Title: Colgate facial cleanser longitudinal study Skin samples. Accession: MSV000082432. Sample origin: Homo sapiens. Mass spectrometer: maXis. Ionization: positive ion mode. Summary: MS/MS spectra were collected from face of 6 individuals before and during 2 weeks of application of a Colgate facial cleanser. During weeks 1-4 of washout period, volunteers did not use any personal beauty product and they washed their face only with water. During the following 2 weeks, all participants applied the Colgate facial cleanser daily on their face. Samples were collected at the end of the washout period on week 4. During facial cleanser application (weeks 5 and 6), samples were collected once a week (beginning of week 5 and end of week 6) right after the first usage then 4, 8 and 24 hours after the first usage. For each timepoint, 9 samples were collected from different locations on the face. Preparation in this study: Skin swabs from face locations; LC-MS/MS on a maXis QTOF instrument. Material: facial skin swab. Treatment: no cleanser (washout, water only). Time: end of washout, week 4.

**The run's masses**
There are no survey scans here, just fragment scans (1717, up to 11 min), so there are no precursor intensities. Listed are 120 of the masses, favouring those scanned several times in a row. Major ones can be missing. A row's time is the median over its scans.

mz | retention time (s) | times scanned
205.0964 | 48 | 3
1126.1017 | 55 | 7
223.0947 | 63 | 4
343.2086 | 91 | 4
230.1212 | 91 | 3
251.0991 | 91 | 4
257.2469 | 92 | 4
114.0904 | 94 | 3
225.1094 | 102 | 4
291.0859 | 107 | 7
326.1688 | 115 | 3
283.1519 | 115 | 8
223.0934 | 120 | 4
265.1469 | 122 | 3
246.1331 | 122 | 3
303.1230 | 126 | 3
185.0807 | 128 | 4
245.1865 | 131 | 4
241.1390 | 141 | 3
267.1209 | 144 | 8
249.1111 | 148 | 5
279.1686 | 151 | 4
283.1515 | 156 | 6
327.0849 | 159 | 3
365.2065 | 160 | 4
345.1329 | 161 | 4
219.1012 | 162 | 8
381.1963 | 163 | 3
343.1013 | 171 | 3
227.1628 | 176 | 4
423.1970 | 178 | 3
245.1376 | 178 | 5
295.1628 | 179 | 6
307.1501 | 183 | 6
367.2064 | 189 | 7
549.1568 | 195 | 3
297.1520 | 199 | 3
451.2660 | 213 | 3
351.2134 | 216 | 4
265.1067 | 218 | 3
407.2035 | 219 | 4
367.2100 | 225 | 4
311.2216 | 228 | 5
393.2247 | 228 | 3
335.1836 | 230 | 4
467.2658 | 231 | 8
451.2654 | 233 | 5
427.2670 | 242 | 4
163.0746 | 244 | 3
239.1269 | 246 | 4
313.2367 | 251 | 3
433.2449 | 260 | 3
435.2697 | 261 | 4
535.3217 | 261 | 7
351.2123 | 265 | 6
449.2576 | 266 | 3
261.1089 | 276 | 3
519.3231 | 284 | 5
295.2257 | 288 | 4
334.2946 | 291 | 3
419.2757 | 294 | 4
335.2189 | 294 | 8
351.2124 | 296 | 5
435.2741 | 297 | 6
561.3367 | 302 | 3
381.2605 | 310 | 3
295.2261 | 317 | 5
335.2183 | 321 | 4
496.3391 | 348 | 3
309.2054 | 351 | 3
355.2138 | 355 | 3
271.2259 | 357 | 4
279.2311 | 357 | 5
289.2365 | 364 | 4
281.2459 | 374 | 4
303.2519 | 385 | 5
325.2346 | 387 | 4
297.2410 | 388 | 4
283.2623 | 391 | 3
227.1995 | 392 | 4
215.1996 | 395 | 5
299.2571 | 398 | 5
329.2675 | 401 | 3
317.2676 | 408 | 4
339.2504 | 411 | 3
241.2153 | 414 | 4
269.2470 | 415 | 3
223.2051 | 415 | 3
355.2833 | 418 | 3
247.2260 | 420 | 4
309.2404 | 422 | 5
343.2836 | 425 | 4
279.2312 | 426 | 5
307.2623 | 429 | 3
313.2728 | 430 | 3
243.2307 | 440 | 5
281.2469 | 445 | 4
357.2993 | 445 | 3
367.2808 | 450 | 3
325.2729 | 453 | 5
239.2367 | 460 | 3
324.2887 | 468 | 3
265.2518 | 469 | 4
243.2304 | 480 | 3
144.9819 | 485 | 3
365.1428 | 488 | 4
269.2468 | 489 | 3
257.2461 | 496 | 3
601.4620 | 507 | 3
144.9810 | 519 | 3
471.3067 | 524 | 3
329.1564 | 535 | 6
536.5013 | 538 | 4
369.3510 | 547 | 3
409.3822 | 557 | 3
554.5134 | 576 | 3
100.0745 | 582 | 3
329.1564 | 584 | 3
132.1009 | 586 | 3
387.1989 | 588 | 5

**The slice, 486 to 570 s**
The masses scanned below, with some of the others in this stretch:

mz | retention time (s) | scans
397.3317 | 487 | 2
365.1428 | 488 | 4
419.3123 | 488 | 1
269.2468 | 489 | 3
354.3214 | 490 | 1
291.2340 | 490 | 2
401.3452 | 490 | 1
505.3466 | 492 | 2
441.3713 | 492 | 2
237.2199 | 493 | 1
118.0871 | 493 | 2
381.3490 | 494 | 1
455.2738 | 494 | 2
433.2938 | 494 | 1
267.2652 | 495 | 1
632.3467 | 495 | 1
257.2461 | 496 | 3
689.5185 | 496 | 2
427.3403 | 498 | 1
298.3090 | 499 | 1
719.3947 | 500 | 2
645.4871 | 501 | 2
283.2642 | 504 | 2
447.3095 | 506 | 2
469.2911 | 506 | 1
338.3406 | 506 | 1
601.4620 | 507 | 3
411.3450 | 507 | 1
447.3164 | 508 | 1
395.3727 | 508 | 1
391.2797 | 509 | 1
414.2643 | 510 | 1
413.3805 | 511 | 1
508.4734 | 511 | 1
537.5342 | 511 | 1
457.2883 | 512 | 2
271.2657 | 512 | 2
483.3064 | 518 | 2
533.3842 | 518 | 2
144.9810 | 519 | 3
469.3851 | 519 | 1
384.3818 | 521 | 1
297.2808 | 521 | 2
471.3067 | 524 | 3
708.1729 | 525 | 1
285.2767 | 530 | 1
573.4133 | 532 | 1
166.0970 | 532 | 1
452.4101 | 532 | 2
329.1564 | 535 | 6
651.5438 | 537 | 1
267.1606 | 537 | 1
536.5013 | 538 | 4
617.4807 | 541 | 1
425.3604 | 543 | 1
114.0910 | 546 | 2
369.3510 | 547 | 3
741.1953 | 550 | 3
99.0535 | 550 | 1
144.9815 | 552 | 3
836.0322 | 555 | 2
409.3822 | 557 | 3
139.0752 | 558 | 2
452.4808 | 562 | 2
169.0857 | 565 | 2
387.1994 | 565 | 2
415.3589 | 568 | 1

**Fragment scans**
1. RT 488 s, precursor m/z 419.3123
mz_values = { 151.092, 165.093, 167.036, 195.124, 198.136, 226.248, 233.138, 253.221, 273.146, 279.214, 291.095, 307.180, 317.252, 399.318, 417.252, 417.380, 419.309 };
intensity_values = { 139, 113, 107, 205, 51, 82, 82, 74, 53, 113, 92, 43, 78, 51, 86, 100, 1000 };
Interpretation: Best ion formula, uncertain: C24H44NaO4+. This scan alone may not settle the call.

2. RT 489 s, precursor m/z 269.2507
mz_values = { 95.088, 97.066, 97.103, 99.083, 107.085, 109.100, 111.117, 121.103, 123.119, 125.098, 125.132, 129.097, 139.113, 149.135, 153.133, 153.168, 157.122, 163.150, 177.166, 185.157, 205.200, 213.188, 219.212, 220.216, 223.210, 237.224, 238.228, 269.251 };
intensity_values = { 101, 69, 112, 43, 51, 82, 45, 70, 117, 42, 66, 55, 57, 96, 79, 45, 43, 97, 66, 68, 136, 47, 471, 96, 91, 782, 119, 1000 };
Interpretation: Losses from the precursor: CH4O to 237.224, C2H6O to 223.210. No confident formula. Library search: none.

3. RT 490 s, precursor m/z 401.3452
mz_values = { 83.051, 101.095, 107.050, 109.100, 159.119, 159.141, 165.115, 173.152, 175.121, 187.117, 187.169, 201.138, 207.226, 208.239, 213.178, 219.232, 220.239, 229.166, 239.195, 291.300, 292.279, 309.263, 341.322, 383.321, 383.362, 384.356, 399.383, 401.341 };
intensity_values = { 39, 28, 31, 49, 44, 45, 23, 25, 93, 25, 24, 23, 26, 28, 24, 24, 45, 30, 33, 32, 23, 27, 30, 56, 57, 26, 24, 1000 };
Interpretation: Losses from the precursor: C2H4O2 to 341.322. Small ions: 107.050 C7H7O+. No confident formula. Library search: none.

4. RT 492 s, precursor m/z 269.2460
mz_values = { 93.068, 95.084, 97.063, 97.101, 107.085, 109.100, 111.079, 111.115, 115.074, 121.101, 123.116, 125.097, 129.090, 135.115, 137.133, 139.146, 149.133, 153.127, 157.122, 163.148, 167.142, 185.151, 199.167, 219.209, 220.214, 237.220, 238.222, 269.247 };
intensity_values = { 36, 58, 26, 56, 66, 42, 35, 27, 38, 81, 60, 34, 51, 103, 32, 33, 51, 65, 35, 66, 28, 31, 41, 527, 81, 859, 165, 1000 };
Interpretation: Ion formula C17H33O2+; adduct and structure open. Estimated probability 1.00. Class: Fatty Acyls.
Annotated peaks:
  93.068 C7H9+
  97.101 C7H13+
  107.085 C8H11+
  109.100 C8H13+
  111.079 C7H11O+
  115.074 C6H11O2+
  121.101 C9H13+
  123.116 C9H15+
  129.090 C7H13O2+
  135.115 C10H15+
  153.127 C10H17O+
  157.122 C9H17O2+
  219.209 C16H27+
  237.220 C16H29O+
  269.247 precursor

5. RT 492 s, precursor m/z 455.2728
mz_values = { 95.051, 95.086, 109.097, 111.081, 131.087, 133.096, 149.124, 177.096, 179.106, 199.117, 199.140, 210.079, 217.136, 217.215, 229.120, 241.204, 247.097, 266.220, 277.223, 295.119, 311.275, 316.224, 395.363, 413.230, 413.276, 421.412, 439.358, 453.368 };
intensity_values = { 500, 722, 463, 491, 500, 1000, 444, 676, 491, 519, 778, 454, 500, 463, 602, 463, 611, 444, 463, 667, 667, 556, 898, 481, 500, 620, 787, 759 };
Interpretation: Best ion formula, uncertain: C26H40NaO5+. This ion alone may not settle the call.

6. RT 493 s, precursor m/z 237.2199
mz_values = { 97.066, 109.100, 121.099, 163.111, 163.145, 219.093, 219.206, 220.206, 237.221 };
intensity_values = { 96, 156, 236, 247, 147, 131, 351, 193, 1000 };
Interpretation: Likely formula C16H28O ([M+H]+, ion C16H29O+).

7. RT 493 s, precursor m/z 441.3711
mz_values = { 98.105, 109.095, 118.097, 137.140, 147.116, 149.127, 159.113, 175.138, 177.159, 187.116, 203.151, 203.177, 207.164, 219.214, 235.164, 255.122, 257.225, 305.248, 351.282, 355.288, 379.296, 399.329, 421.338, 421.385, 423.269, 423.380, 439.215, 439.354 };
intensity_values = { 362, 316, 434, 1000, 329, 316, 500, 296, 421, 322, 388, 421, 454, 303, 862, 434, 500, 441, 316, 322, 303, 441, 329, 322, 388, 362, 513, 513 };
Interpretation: Best ion formula, uncertain: C30H49O2+. Much of the strong signal is not assigned to this ion.

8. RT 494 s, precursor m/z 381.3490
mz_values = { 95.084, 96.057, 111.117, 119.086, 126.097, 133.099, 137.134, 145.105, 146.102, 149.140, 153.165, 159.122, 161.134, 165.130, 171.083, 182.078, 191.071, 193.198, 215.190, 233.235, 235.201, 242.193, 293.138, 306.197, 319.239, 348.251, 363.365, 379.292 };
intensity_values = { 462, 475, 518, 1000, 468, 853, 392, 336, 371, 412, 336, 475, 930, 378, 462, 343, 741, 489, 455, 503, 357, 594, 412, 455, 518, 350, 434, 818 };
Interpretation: Small ions: 149.140 C5H17N4O+, 119.086 C9H11+, 111.117 C8H15+. No confident formula. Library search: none.

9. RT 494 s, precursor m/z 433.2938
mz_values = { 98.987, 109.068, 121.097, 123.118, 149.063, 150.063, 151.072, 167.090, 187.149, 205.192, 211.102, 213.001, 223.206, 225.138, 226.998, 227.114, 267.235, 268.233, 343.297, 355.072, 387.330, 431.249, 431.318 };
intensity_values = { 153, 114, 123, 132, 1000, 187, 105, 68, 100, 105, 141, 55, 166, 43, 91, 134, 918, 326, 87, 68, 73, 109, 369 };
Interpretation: Best ion formula, uncertain: C26H41O5+. This ion alone may not settle the call. Much of the strong signal is not assigned to this ion.

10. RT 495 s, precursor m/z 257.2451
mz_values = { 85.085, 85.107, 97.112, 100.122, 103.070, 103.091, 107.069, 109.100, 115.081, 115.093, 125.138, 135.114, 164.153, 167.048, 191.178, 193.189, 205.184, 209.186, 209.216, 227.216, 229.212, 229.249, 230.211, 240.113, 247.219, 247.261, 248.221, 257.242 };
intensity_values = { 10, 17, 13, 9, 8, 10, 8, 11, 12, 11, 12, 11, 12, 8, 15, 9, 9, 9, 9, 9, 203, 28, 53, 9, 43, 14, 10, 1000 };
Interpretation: Losses from the precursor: CO to 229.249, C2H4 to 229.212. No confident formula. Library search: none.

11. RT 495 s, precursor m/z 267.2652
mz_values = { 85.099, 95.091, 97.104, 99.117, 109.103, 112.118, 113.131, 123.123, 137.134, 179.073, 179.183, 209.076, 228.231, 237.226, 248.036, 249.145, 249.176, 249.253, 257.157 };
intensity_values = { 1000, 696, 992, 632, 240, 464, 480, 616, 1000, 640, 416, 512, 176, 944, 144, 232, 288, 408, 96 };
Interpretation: Ion formula C18H35O+; adduct and structure open. This scan alone may not settle the call. Much of the strong signal is not assigned to this ion.

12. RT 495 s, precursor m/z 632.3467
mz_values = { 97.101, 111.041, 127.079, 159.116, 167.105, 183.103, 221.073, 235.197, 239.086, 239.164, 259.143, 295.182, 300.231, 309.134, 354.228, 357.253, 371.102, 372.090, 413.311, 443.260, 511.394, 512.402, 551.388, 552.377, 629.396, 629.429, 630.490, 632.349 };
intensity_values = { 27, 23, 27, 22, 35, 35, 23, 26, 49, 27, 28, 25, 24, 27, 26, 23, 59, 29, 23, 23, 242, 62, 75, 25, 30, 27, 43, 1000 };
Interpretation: Losses from the precursor: HPO3 to 552.377. Small ions: 159.116 C12H15+, 97.101 C7H13+. No confident formula. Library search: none.

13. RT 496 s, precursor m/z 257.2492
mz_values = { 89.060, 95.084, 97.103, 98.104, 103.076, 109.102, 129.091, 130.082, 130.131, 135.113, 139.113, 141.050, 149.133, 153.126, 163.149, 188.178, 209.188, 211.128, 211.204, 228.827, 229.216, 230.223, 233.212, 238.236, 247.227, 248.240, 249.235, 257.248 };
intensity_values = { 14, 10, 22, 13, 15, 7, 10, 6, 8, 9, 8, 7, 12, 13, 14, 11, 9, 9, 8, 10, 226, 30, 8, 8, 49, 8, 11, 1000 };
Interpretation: [M+H]+ of C16H32O2; a weak lead is Ethyl myristate, CCCCCCCCCCCCCC(=O)OCC or something close to it. Estimated probability 0.66. Class: Fatty Acyls.
Annotated peaks:
  95.084 C7H11+
  103.076 C5H11O2+
  129.091 C7H13O2+
  209.188 C14H25O+
  229.216 C14H29O2+
  257.248 precursor

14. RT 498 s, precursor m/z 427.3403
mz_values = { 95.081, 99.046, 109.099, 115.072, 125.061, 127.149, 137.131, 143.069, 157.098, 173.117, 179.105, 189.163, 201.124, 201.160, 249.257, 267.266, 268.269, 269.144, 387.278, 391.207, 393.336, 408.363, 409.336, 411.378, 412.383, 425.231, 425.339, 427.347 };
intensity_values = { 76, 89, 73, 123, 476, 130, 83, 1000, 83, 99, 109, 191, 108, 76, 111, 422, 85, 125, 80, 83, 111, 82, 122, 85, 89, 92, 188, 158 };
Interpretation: Best ion formula, uncertain: C25H47O5+. Estimated probability 0.60.
Annotated peaks:
  137.131 C10H17+
  143.069 C7H11O3+
  173.117 C9H17O3+
  179.105 C11H15O2+
  189.163 C14H21+
  249.257 C18H33+
  267.266 C18H35O+
Ranked candidates for C25H46O5 [M+H]+:
  (2-hydroxy-3-prop-2-enoyloxybutyl) octadecanoate, C=CC(=O)OC(C)C(O)COC(=O)CCCCCCCCCCCCCCCCC (0.04)
  7-octadecanoyloxy-7-oxoheptanoic acid, CCCCCCCCCCCCCCCCCC(=O)OC(=O)CCCCCC(=O)O (0.03)
  something else (0.93)

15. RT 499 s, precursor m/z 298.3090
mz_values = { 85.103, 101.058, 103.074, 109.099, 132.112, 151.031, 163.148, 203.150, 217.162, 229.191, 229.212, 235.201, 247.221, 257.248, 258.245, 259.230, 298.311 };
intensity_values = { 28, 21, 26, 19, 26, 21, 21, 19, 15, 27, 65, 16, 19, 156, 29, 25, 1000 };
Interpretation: Best ion formula, uncertain: C19H40NO+.

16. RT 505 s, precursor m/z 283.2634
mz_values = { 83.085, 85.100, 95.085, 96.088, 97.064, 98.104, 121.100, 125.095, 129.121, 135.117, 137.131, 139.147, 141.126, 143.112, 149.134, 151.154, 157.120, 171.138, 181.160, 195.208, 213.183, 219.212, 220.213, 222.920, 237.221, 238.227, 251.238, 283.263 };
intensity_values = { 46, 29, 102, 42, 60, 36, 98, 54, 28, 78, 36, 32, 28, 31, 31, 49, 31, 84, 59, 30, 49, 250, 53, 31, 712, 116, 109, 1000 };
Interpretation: Likely formula C18H34O2 ([M+H]+, ion C18H35O2+). Estimated probability 0.83. Class: Fatty Acyls.
Annotated peaks:
  83.085 C6H11+
  85.100 C6H13+
  95.085 C7H11+
  97.064 C6H9O+
  121.100 C9H13+
  125.095 C8H13O+
  135.117 C10H15+
  137.131 C10H17+
  139.147 C10H19+
  171.138 C10H19O2+
  213.183 C13H25O2+
  237.221 C16H29O+
  283.263 precursor

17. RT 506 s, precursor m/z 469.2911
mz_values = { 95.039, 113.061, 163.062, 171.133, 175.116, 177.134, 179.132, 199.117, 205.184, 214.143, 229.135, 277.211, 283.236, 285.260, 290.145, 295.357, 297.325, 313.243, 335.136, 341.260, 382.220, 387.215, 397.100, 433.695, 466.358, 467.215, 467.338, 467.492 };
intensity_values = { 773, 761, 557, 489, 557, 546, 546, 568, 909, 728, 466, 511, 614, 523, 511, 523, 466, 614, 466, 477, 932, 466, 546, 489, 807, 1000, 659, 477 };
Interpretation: Best ion formula, uncertain: C27H42NaO5+. This ion alone may not settle the call.

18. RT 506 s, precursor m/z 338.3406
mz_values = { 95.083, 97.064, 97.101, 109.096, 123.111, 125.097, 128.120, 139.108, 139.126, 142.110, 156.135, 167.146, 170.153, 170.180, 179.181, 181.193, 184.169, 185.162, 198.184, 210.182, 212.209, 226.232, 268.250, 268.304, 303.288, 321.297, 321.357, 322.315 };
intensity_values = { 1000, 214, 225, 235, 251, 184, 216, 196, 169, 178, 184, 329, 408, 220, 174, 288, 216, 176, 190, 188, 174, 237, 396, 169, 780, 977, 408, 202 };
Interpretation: Ion formula C22H44NO+; adduct and structure open. This scan alone may not settle the call.

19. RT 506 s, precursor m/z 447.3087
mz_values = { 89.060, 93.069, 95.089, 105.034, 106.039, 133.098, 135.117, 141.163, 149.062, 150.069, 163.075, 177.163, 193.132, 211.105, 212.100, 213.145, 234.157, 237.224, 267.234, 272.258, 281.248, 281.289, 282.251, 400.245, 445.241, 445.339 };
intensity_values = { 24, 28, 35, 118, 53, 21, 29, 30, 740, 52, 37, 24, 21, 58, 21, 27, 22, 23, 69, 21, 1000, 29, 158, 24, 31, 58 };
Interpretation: Likely formula C27H42O5 ([M+H]+, ion C27H43O5+). Estimated probability 0.89. Class: Benzene and substituted derivatives. This scan alone may not settle the call.
Annotated peaks:
  105.034 C7H5O+
  281.248 C18H33O2+
Ranked candidates for C27H42O5 [M+H]+:
  CCCCCCC=CCCCCCCCC(=O)OCCOCCOC(=O)c1ccccc1 (in silico) (0.17)
  something else (0.83)

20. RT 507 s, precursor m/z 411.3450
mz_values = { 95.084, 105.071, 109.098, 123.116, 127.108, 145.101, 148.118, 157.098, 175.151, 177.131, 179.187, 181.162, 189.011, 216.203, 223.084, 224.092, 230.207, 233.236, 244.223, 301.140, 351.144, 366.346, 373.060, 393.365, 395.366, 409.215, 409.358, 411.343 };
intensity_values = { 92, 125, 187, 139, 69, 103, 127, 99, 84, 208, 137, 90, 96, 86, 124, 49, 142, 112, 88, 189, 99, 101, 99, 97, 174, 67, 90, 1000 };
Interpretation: Small ions: 145.101 C11H13+, 123.116 C9H15+, 105.071 C8H9+. No confident formula. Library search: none.

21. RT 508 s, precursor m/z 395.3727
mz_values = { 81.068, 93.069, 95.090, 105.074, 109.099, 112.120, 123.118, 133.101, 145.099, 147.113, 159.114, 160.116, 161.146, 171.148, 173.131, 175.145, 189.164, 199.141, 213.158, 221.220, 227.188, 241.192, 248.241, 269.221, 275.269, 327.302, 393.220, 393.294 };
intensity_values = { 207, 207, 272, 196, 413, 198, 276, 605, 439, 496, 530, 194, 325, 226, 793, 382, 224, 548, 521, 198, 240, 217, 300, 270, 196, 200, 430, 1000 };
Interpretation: Small ions: 133.101 C10H13+. No confident formula. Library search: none.

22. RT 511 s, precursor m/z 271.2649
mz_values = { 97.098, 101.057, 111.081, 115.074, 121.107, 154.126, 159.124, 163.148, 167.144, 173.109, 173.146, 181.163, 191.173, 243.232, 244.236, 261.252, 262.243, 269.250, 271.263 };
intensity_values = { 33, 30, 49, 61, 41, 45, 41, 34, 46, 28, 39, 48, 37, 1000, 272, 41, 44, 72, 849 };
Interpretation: Likely formula C17H34O2 ([M+H]+, ion C17H35O2+). This scan alone may not settle the call. Estimated probability 0.88.
Annotated peaks:
  111.081 C7H11O+
  115.074 C6H11O2+
  243.232 C15H31O2+
  271.263 precursor
Ranked candidates for C17H34O2 [M+H]+:
  Ethyl pentadecanoate, CCCCCCCCCCCCCCC(=O)OCC (0.41)
  something else (0.59)

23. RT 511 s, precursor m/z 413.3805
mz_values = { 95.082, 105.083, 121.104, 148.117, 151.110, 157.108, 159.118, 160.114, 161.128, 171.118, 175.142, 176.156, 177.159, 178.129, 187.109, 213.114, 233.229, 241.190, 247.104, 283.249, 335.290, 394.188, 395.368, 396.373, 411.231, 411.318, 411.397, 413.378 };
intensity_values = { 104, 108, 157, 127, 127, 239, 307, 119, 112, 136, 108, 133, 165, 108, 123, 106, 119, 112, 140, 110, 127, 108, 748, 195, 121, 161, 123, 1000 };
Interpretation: Ion formula C29H49O+; adduct and structure open. This scan alone may not settle the call.

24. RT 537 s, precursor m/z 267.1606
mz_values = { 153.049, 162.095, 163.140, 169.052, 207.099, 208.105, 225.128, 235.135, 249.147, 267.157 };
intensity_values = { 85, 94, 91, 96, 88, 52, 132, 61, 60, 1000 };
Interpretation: Best ion formula, uncertain: C15H23O4+. This scan alone may not settle the call.

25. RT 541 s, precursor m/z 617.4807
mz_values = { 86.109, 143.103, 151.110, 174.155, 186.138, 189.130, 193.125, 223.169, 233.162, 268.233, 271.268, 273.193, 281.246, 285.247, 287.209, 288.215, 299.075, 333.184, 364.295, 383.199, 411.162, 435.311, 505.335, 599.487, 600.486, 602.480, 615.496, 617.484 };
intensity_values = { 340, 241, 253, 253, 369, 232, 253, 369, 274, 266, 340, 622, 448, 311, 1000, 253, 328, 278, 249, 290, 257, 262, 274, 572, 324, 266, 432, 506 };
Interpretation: Best ion formula, uncertain: C38H65O6+. This scan alone may not settle the call. Much of the strong signal is not assigned to this ion.

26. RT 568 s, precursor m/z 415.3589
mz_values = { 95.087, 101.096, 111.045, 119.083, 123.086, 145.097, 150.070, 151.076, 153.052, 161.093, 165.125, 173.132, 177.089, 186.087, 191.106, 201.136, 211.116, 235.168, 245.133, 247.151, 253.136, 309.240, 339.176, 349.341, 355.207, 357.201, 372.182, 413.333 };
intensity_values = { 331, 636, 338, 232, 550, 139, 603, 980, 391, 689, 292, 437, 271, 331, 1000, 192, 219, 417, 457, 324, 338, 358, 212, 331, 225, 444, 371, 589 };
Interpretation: Small ions: 173.132 C13H17+, 111.045 C6H7O2+, 101.096 C6H13O+. No confident formula. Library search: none.

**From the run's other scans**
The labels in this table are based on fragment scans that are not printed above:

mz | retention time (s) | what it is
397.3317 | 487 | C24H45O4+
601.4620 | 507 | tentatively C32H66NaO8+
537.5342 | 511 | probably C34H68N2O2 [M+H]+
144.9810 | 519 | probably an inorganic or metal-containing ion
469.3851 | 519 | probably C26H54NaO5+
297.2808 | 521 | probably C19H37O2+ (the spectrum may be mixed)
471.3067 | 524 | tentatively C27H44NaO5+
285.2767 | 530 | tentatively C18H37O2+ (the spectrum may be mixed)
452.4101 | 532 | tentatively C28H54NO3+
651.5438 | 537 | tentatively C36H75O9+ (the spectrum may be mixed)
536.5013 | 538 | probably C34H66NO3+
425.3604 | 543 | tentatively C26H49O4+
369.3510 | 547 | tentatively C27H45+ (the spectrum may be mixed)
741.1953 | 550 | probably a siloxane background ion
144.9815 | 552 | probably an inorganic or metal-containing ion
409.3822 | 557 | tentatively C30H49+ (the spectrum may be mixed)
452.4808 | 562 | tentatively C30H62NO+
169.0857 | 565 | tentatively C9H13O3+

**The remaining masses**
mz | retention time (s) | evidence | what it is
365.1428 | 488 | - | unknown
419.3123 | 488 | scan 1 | tentatively C24H44NaO4+
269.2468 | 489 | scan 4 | C17H33O2+
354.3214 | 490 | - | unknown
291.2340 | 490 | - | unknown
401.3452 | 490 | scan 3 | unknown
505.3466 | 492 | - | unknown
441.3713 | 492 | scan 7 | tentatively C30H49O2+ (the spectrum may be mixed)
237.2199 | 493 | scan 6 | probably C16H28O [M+H]+
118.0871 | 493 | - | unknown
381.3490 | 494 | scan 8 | unknown
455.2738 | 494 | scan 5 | tentatively C26H40NaO5+
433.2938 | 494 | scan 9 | tentatively C26H41O5+ (the spectrum may be mixed)
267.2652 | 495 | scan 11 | probably C18H35O+ (the spectrum may be mixed)
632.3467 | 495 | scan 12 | unknown
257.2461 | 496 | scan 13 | tentatively Ethyl myristate or an isomer, C16H32O2 [M+H]+
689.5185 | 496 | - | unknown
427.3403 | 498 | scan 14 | tentatively C25H47O5+
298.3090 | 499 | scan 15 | tentatively C19H40NO+
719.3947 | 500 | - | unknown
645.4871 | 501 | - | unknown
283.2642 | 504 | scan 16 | probably C18H34O2 [M+H]+
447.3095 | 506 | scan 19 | probably C27H42O5 [M+H]+
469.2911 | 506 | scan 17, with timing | probably [M+Na]+ of the molecule that gives 447.3095 (C27H42O5)
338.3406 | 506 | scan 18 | probably C22H44NO+
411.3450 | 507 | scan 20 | unknown
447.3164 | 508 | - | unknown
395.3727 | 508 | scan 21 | unknown
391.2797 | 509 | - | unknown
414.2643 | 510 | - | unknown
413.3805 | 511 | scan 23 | probably C29H49O+
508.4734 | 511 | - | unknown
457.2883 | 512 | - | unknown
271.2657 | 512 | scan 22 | probably C17H34O2 [M+H]+
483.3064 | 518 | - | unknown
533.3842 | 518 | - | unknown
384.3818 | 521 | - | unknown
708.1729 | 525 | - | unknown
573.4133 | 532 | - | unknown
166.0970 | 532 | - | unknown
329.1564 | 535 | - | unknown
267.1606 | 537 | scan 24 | tentatively C15H23O4+
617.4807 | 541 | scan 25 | tentatively C38H65O6+ (the spectrum may be mixed)
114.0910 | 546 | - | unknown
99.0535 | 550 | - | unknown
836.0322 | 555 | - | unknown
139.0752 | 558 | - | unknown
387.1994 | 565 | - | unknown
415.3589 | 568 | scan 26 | unknown

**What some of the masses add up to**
- At 506 s, 2 masses probably come from one molecule, C27H42O5: 447.3095 [M+H]+ and 469.2911 [M+Na]+.